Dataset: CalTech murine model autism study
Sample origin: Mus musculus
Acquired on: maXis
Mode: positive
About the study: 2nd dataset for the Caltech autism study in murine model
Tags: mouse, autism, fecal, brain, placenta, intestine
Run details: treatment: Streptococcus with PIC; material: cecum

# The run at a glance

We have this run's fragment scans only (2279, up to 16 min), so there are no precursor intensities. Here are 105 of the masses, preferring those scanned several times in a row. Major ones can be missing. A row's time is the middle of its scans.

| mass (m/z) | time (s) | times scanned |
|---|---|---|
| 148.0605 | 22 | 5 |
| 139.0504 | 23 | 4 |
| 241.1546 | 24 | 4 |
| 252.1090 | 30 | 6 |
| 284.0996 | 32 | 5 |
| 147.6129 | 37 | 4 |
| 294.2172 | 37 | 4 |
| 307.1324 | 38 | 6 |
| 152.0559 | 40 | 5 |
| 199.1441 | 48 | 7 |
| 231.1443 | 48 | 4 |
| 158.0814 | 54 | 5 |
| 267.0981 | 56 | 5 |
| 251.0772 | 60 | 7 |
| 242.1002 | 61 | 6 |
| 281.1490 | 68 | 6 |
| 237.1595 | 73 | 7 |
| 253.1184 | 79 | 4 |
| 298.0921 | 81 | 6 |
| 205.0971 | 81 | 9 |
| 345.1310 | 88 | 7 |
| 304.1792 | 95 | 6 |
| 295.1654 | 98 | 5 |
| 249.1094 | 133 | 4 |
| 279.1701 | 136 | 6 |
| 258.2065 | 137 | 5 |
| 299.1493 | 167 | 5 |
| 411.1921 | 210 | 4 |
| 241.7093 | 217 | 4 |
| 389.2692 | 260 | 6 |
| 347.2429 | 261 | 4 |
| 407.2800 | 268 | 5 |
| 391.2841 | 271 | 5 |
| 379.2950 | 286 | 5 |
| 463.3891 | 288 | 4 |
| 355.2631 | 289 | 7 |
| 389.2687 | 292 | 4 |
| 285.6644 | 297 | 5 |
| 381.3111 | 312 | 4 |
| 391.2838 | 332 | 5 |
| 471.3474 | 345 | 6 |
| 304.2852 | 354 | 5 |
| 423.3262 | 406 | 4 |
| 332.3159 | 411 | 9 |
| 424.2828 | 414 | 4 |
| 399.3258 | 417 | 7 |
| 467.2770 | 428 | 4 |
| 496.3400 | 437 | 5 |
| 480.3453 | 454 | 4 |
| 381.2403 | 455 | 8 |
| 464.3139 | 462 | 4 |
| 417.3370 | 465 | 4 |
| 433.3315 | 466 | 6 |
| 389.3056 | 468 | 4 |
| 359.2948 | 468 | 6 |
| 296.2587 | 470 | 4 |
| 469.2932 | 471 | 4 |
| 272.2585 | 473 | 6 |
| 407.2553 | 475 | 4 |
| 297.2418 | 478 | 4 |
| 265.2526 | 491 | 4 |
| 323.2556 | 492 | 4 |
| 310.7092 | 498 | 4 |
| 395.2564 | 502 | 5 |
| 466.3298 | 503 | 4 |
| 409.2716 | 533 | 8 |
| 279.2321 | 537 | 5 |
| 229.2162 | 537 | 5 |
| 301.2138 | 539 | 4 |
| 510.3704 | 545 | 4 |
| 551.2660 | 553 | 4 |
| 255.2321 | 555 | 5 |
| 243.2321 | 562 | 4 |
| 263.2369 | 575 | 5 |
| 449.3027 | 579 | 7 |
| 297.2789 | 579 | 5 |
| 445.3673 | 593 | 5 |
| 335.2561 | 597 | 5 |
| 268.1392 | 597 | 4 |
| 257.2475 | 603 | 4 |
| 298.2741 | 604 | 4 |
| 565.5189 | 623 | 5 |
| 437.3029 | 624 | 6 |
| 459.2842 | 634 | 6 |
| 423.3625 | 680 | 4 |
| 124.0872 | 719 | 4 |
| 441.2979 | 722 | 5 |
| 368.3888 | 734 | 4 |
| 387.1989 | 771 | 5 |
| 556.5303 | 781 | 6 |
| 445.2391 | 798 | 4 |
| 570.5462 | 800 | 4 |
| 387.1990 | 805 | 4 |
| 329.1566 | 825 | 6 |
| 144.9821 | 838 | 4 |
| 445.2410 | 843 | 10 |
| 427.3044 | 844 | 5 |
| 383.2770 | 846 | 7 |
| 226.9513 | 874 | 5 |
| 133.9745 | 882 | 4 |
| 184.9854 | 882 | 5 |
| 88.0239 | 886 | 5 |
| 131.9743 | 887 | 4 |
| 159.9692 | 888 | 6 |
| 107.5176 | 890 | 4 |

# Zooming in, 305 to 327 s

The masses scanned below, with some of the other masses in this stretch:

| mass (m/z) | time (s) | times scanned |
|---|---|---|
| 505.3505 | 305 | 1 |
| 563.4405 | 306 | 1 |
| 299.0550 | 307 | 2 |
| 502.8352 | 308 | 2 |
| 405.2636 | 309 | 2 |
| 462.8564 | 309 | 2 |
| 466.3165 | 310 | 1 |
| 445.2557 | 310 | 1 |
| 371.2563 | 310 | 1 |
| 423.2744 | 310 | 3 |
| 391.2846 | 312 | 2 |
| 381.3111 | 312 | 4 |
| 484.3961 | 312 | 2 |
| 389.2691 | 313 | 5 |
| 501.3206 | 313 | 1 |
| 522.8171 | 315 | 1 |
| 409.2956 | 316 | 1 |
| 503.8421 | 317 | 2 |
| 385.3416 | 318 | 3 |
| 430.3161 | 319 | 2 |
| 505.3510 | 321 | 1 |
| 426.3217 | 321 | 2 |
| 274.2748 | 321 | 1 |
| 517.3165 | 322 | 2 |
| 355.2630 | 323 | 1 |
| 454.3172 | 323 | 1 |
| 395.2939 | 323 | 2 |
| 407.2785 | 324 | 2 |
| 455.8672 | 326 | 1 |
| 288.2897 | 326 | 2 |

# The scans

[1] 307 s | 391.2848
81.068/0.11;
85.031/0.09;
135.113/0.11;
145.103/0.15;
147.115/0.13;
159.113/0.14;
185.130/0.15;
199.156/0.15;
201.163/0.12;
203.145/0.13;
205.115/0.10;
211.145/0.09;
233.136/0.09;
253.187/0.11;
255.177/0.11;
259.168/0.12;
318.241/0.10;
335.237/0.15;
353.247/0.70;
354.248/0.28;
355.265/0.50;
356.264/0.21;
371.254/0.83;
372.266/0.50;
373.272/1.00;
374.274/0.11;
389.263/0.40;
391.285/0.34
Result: Ion formula C24H39O4+; adduct and structure open. This scan alone may not settle the call.

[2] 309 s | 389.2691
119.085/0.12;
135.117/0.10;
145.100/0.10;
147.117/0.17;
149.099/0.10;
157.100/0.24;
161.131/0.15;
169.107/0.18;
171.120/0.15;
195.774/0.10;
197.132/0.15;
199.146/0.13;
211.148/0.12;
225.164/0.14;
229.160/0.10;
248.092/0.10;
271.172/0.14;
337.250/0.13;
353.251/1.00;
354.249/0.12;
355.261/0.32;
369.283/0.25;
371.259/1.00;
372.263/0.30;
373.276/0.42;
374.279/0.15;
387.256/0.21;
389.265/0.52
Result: Losses from the precursor: H2O to 371.259. Fragments with one fitting formula: 147.117 C11H15+, 135.117 C10H15+. No confident formula. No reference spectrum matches.

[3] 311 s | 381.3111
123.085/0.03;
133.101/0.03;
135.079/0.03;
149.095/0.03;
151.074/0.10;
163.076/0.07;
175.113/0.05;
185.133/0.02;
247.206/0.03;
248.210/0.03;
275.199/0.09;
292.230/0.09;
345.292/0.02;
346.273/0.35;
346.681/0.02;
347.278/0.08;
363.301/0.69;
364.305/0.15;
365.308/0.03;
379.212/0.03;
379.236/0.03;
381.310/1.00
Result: Tentative composition C22H41N2O3+. (p = 0.82).
Peak formulas, by exact mass: m/z 133.101 C10H13+ | m/z 151.074 C9H11O2+ | m/z 163.076 C10H11O2+ | m/z 175.113 C12H15O+ | m/z 247.206 C17H27O+ | m/z 346.273 C22H36NO2+ loss of H2O + NH3 | m/z 363.301 C22H39N2O2+ loss of H2O | m/z 381.310 C22H41N2O3+ precursor

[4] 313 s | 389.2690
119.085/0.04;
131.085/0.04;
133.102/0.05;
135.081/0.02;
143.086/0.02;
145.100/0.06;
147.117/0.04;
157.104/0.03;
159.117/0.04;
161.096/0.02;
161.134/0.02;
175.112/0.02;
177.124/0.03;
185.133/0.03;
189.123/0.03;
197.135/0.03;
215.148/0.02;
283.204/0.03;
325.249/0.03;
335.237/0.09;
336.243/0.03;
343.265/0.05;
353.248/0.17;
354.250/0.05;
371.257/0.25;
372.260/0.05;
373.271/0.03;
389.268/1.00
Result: Ion formula C24H37O4+; adduct and structure open. (p = 0.99). Likely class: Steroids and steroid derivatives.
Peak formulas, by exact mass: m/z 119.085 C9H11+ | m/z 131.085 C10H11+ | m/z 133.102 C10H13+ | m/z 135.081 C9H11O+ | m/z 143.086 C11H11+ | m/z 145.100 C11H13+ | m/z 147.117 C11H15+ | m/z 159.117 C12H15+ | m/z 161.096 C11H13O+ | m/z 175.112 C12H15O+ | m/z 185.133 C14H17+ | m/z 283.204 C20H27O+ | m/z 335.237 C24H31O+ loss of 3 H2O | m/z 343.265 C23H35O2+ loss of CH2O2 | m/z 353.248 C24H33O2+ loss of 2 H2O | m/z 371.257 C24H35O3+ loss of H2O | m/z 389.268 C24H37O4+ precursor

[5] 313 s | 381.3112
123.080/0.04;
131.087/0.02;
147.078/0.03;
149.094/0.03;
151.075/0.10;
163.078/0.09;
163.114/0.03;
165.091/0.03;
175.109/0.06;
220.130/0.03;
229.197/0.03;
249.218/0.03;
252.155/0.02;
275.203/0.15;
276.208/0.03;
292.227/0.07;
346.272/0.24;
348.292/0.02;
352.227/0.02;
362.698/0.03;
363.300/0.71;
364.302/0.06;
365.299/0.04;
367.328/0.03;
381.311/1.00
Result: Tentative composition C22H41N2O3+. (p = 0.82).
Peak formulas, by exact mass: m/z 123.080 C8H11O+ | m/z 151.075 C9H11O2+ | m/z 165.091 C10H13O2+ | m/z 249.218 C12H29N2O3+ | m/z 292.227 C18H30NO2+ loss of C4H11NO | m/z 346.272 C22H36NO2+ loss of H2O + NH3 | m/z 363.300 C22H39N2O2+ loss of H2O | m/z 381.311 C22H41N2O3+ precursor

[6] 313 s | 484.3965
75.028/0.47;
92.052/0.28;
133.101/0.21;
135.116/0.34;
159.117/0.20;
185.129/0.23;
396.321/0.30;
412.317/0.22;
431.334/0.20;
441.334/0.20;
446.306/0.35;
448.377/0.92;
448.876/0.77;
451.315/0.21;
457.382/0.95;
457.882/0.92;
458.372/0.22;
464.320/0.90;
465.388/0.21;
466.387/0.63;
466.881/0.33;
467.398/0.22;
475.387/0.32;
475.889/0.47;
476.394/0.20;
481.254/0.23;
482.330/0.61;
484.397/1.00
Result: Losses from the precursor: H2O to 466.387, 2 H2O to 448.377. Fragments with one fitting formula: 159.117 C12H15+, 133.101 C10H13+. No confident formula. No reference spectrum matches.

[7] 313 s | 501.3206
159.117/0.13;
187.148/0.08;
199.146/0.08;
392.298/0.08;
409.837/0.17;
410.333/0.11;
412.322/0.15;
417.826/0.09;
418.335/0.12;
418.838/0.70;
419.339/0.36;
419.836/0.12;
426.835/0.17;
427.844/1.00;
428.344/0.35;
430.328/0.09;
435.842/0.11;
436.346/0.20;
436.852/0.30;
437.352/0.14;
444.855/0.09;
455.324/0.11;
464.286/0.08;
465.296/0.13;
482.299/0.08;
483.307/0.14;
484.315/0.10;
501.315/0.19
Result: Ion formula C30H45O6+; adduct and structure open. This scan alone may not settle the call. Much of the strong signal is not assigned to this ion.

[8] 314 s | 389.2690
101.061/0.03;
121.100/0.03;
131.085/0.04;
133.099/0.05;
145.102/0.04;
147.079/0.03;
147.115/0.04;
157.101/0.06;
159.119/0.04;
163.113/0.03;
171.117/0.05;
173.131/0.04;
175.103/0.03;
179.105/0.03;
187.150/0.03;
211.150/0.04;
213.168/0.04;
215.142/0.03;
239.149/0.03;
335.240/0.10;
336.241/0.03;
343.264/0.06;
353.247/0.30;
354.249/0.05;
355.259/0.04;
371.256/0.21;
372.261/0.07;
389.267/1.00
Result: Ion formula C24H37O4+; adduct and structure open. (p = 1.00). Likely class: Steroids and steroid derivatives.
Peak formulas, by exact mass: m/z 101.061 C5H9O2+ | m/z 131.085 C10H11+ | m/z 145.102 C11H13+ | m/z 147.079 C10H11O+ | m/z 157.101 C12H13+ | m/z 171.117 C13H15+ | m/z 215.142 C15H19O+ | m/z 343.264 C23H35O2+ loss of CH2O2 | m/z 353.247 C24H33O2+ loss of 2 H2O | m/z 371.256 C24H35O3+ loss of H2O | m/z 389.267 C24H37O4+ precursor
Possible structures (probability): 3,12-Diketocholanic acid, CC(CCC(=O)O)C1CCC2C3CCC4CC(=O)CCC4(C)C3CC(=O)C12C as [M+H]+ (0.10) | CC(CCC(=O)O)C1CCC2C3C(O)C(O)C4CC(O)CCC4(C)C3CC(O)C12C as [M+H-2H2O]+ (0.05) | none of these (0.85)

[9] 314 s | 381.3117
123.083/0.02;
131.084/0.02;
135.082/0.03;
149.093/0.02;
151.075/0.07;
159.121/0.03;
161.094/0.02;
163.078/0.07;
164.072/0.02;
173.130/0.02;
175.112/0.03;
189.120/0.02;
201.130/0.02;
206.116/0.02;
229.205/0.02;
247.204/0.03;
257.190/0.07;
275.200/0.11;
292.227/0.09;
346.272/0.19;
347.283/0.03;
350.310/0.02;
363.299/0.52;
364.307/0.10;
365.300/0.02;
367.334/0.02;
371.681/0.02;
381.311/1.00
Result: Tentative composition C22H41N2O3+. (p = 0.82).
Peak formulas, by exact mass: m/z 131.084 C10H11+ | m/z 149.093 C5H13N2O3+ | m/z 151.075 C9H11O2+ | m/z 175.112 C12H15O+ | m/z 247.204 C17H27O+ | m/z 292.227 C18H30NO2+ loss of C4H11NO | m/z 346.272 C22H36NO2+ loss of H2O + NH3 | m/z 363.299 C22H39N2O2+ loss of H2O | m/z 381.311 C22H41N2O3+ precursor

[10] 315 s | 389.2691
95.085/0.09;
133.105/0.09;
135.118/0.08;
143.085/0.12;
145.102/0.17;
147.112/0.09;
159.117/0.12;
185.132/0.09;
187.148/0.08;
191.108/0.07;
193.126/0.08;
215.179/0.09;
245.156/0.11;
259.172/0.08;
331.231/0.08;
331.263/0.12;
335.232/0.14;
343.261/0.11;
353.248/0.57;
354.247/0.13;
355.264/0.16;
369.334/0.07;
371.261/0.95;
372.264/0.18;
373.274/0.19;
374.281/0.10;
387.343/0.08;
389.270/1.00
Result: Ion formula C24H37O4+; adduct and structure open. (p = 1.00). Likely class: Steroids and steroid derivatives.
Peak formulas, by exact mass: m/z 95.085 C7H11+ | m/z 135.118 C10H15+ | m/z 143.085 C11H11+ | m/z 145.102 C11H13+ | m/z 159.117 C12H15+ | m/z 185.132 C14H17+ | m/z 187.148 C14H19+ | m/z 191.108 C12H15O2+ | m/z 215.179 C16H23+ | m/z 331.263 C22H35O2+ loss of C2H2O2 | m/z 343.261 C23H35O2+ loss of CH2O2 | m/z 353.248 C24H33O2+ loss of 2 H2O | m/z 371.261 C24H35O3+ loss of H2O | m/z 389.270 C24H37O4+ precursor

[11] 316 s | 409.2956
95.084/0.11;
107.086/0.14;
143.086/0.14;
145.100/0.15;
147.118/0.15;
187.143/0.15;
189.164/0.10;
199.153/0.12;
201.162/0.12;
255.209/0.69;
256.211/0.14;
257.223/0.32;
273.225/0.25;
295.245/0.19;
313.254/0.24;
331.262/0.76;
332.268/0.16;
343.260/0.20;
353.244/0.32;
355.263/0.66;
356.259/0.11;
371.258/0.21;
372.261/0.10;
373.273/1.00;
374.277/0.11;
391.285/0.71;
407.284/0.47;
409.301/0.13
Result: [M+H]+ of C24H40O5; a weak lead is Haemulcholate, CC(C(O)CC(=O)O)C1CCC2C3C(O)CC4CC(O)CCC4(C)C3CCC12C or something close to it. (p = 0.56).
Peak formulas, by exact mass: m/z 95.084 C7H11+ | m/z 107.086 C8H11+ | m/z 143.086 C11H11+ | m/z 145.100 C11H13+ | m/z 189.164 C14H21+ | m/z 201.162 C15H21+ | m/z 313.254 C22H33O+ | m/z 331.262 C22H35O2+ loss of C2H6O3 | m/z 355.263 C24H35O2+ loss of 3 H2O | m/z 373.273 C24H37O3+ loss of 2 H2O | m/z 391.285 C24H39O4+ loss of H2O

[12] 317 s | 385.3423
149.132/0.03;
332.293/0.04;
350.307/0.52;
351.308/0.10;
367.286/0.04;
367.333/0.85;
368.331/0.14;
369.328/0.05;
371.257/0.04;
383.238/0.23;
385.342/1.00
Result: Tentative composition C22H45N2O3+. (p = 0.72).
Peak formulas, by exact mass: m/z 332.293 C22H38NO+ loss of 2 H2O + NH3 | m/z 350.307 C22H40NO2+ loss of H2O + NH3 | m/z 367.333 C22H43N2O2+ loss of H2O | m/z 385.342 C22H45N2O3+ precursor

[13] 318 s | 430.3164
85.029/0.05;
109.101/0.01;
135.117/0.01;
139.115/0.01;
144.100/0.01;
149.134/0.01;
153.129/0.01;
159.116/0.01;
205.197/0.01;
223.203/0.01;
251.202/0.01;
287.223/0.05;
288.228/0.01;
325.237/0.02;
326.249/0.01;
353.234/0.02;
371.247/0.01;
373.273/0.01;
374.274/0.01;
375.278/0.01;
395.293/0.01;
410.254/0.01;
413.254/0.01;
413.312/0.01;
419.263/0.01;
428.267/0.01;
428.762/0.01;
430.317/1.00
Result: Ion C23H44NO6+, likely [M+H]+ of C23H43NO6; structure open. This scan alone may not settle the call. (p = 0.86).
Peak formulas, by exact mass: m/z 85.029 C4H5O2+ | m/z 109.101 C8H13+ | m/z 135.117 C10H15+ | m/z 149.134 C11H17+ | m/z 159.116 C12H15+ | m/z 251.202 C16H27O2+ | m/z 287.223 C16H31O4+ | m/z 325.237 C19H33O4+ | m/z 326.249 C22H32NO+ | m/z 353.234 C20H33O5+ | m/z 430.317 C23H44NO6+ precursor

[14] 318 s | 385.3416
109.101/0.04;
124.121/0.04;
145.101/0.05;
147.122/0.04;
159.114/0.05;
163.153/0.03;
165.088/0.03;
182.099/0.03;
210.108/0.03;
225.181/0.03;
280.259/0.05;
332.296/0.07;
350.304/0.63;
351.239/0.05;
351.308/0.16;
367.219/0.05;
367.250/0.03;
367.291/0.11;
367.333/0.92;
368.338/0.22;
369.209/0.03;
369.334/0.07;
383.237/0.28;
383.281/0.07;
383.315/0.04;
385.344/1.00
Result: Tentative composition C22H45N2O3+. (p = 0.72).
Peak formulas, by exact mass: m/z 109.101 C8H13+ | m/z 145.101 C11H13+ | m/z 159.114 C7H15N2O2+ | m/z 332.296 C22H38NO+ loss of 2 H2O + NH3 | m/z 350.304 C22H40NO2+ loss of H2O + NH3 | m/z 367.333 C22H43N2O2+ loss of H2O | m/z 385.344 C22H45N2O3+ precursor

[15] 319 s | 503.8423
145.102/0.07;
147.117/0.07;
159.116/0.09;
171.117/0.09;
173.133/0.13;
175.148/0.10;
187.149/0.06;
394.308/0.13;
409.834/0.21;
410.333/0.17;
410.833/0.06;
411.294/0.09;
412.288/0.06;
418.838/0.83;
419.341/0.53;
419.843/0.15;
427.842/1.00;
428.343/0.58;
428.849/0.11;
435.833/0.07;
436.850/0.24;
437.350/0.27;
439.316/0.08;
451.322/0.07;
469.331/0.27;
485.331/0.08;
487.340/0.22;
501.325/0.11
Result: Fragments with one fitting formula: 173.133 C13H17+, 171.117 C13H15+, 147.117 C11H15+, 145.102 C11H13+. No confident formula. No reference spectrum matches.

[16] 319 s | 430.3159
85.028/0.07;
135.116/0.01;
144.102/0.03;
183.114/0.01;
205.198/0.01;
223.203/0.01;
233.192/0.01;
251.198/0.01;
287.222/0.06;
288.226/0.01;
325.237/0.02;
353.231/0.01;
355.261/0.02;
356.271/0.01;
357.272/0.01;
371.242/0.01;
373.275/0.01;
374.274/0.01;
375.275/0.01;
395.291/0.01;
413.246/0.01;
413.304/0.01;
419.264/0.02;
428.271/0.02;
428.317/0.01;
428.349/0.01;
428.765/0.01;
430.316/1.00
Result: Fragments are those of a acylcarnitine. Mass fits CAR 16:1;O2, C23H43NO6, as [M+H]+.
Peak formulas, by exact mass: m/z 85.028 C4H5O2+ | m/z 135.116 C10H15+ | m/z 144.102 C7H14NO2+ | m/z 287.222 C16H31O4+ | m/z 325.237 C19H33O4+ | m/z 353.231 C20H33O5+ | m/z 371.242 C20H35O6+ loss of C3H9N | m/z 375.275 C20H39O6+ loss of C3H5N | m/z 430.316 C23H44NO6+ precursor

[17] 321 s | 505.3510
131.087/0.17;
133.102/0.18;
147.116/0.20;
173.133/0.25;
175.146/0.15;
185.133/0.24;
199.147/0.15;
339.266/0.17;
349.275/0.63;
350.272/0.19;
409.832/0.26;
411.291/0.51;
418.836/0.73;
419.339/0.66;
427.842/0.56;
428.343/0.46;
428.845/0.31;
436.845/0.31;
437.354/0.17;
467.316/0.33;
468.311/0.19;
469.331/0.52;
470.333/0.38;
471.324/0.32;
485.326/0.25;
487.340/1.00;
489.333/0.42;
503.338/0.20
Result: Ion formula C30H49O6+; adduct and structure open.

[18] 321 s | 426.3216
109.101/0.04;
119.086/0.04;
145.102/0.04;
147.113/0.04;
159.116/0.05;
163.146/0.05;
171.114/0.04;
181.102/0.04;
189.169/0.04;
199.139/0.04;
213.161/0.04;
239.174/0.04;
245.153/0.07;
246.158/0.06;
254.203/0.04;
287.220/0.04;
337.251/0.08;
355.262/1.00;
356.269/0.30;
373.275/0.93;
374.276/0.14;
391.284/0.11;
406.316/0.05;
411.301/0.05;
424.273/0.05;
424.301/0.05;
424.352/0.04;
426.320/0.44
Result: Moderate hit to cholic acid, CC(CCC(=O)O)C1CCC2C3C(O)CC4CC(O)CCC4(C)C3CC(O)C12C; C24H40O5 as [M+NH4]+. The formula is firmer than the structure. Belongs to Lipids and lipid-like molecules / Steroids and steroid derivatives.
Peak formulas, by exact mass: m/z 119.086 C9H11+ | m/z 145.102 C11H13+ | m/z 159.116 C12H15+ | m/z 337.251 C24H33O+ | m/z 355.262 C24H35O2+ | m/z 373.275 C24H37O3+ loss of 2 H2O + NH3 | m/z 391.284 C24H39O4+ loss of H2O + NH3 | m/z 426.320 C24H44NO5+ precursor

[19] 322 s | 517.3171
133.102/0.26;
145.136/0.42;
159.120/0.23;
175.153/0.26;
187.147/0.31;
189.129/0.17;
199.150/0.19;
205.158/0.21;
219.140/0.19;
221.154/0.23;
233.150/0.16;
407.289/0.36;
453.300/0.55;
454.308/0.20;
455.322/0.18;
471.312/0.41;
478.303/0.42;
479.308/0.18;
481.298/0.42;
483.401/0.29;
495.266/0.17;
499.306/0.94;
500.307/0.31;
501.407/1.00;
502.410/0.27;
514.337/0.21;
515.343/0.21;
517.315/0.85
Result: Ion formula C30H45O7+; adduct and structure open.

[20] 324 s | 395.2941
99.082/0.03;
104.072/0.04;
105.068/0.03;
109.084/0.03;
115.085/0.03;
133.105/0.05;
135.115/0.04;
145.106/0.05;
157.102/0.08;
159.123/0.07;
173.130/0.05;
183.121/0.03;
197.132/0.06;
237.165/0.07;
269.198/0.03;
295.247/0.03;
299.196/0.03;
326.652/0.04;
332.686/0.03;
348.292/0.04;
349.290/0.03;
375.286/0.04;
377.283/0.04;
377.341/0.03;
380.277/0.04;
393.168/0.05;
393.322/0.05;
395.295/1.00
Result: Tentative composition C27H39O2+.

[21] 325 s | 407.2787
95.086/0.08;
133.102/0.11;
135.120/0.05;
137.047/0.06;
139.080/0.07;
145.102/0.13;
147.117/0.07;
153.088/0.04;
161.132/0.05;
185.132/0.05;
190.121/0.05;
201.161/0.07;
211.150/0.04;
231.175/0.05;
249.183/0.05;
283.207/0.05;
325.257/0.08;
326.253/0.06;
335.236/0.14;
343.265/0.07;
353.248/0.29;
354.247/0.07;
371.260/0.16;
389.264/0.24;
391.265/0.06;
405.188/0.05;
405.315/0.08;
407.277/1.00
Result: Ion formula C24H39O5+; adduct and structure open.

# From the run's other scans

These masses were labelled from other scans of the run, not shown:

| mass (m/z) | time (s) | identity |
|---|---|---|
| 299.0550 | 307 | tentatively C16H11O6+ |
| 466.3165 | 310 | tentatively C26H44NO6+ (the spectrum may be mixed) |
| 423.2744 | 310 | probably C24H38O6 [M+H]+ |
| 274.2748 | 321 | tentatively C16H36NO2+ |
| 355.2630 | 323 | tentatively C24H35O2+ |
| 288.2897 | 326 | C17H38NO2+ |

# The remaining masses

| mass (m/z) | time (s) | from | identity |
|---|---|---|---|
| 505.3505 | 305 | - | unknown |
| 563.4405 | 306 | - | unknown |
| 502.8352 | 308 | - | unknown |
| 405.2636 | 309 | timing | probably [M+H-H2O]+ of the molecule that gives 423.2744 (C24H38O6) |
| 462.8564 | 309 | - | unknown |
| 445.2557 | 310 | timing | probably [M+Na]+ of the molecule that gives 423.2744 (C24H38O6) |
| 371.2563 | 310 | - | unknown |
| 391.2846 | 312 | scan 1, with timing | probably [M+H-H2O]+ of the molecule that gives 409.2956 (tentatively Haemulcholate or an isomer) |
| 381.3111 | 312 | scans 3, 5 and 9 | tentatively C22H41N2O3+ |
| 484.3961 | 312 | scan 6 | unknown |
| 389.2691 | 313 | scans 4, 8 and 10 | C24H37O4+ |
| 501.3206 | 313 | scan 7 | probably C30H45O6+ (the spectrum may be mixed) |
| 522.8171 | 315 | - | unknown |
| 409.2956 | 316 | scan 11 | tentatively Haemulcholate or an isomer, C24H40O5 [M+H]+ |
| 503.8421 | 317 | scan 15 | unknown |
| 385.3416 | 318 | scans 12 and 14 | tentatively C22H45N2O3+ |
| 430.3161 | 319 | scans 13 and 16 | CAR 16:1;O2, C23H43NO6 [M+H]+ |
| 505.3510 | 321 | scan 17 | probably C30H49O6+ |
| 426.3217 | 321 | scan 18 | tentatively cholic acid or an isomer, C24H40O5 [M+NH4]+ |
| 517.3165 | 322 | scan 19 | probably C30H45O7+ |
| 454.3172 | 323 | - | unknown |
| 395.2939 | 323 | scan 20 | tentatively C27H39O2+ |
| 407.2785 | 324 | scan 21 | probably C24H39O5+ |
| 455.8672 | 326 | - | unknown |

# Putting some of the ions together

- At 310 s, 3 masses probably come from one molecule, C24H38O6: 423.2744 [M+H]+, 445.2557 [M+Na]+ and 405.2636 [M+H-H2O]+.
- At 316 s, 2 masses probably come from one molecule, tentatively Haemulcholate or an isomer (C24H40O5): 409.2956 [M+H]+ and 391.2846 [M+H-H2O]+.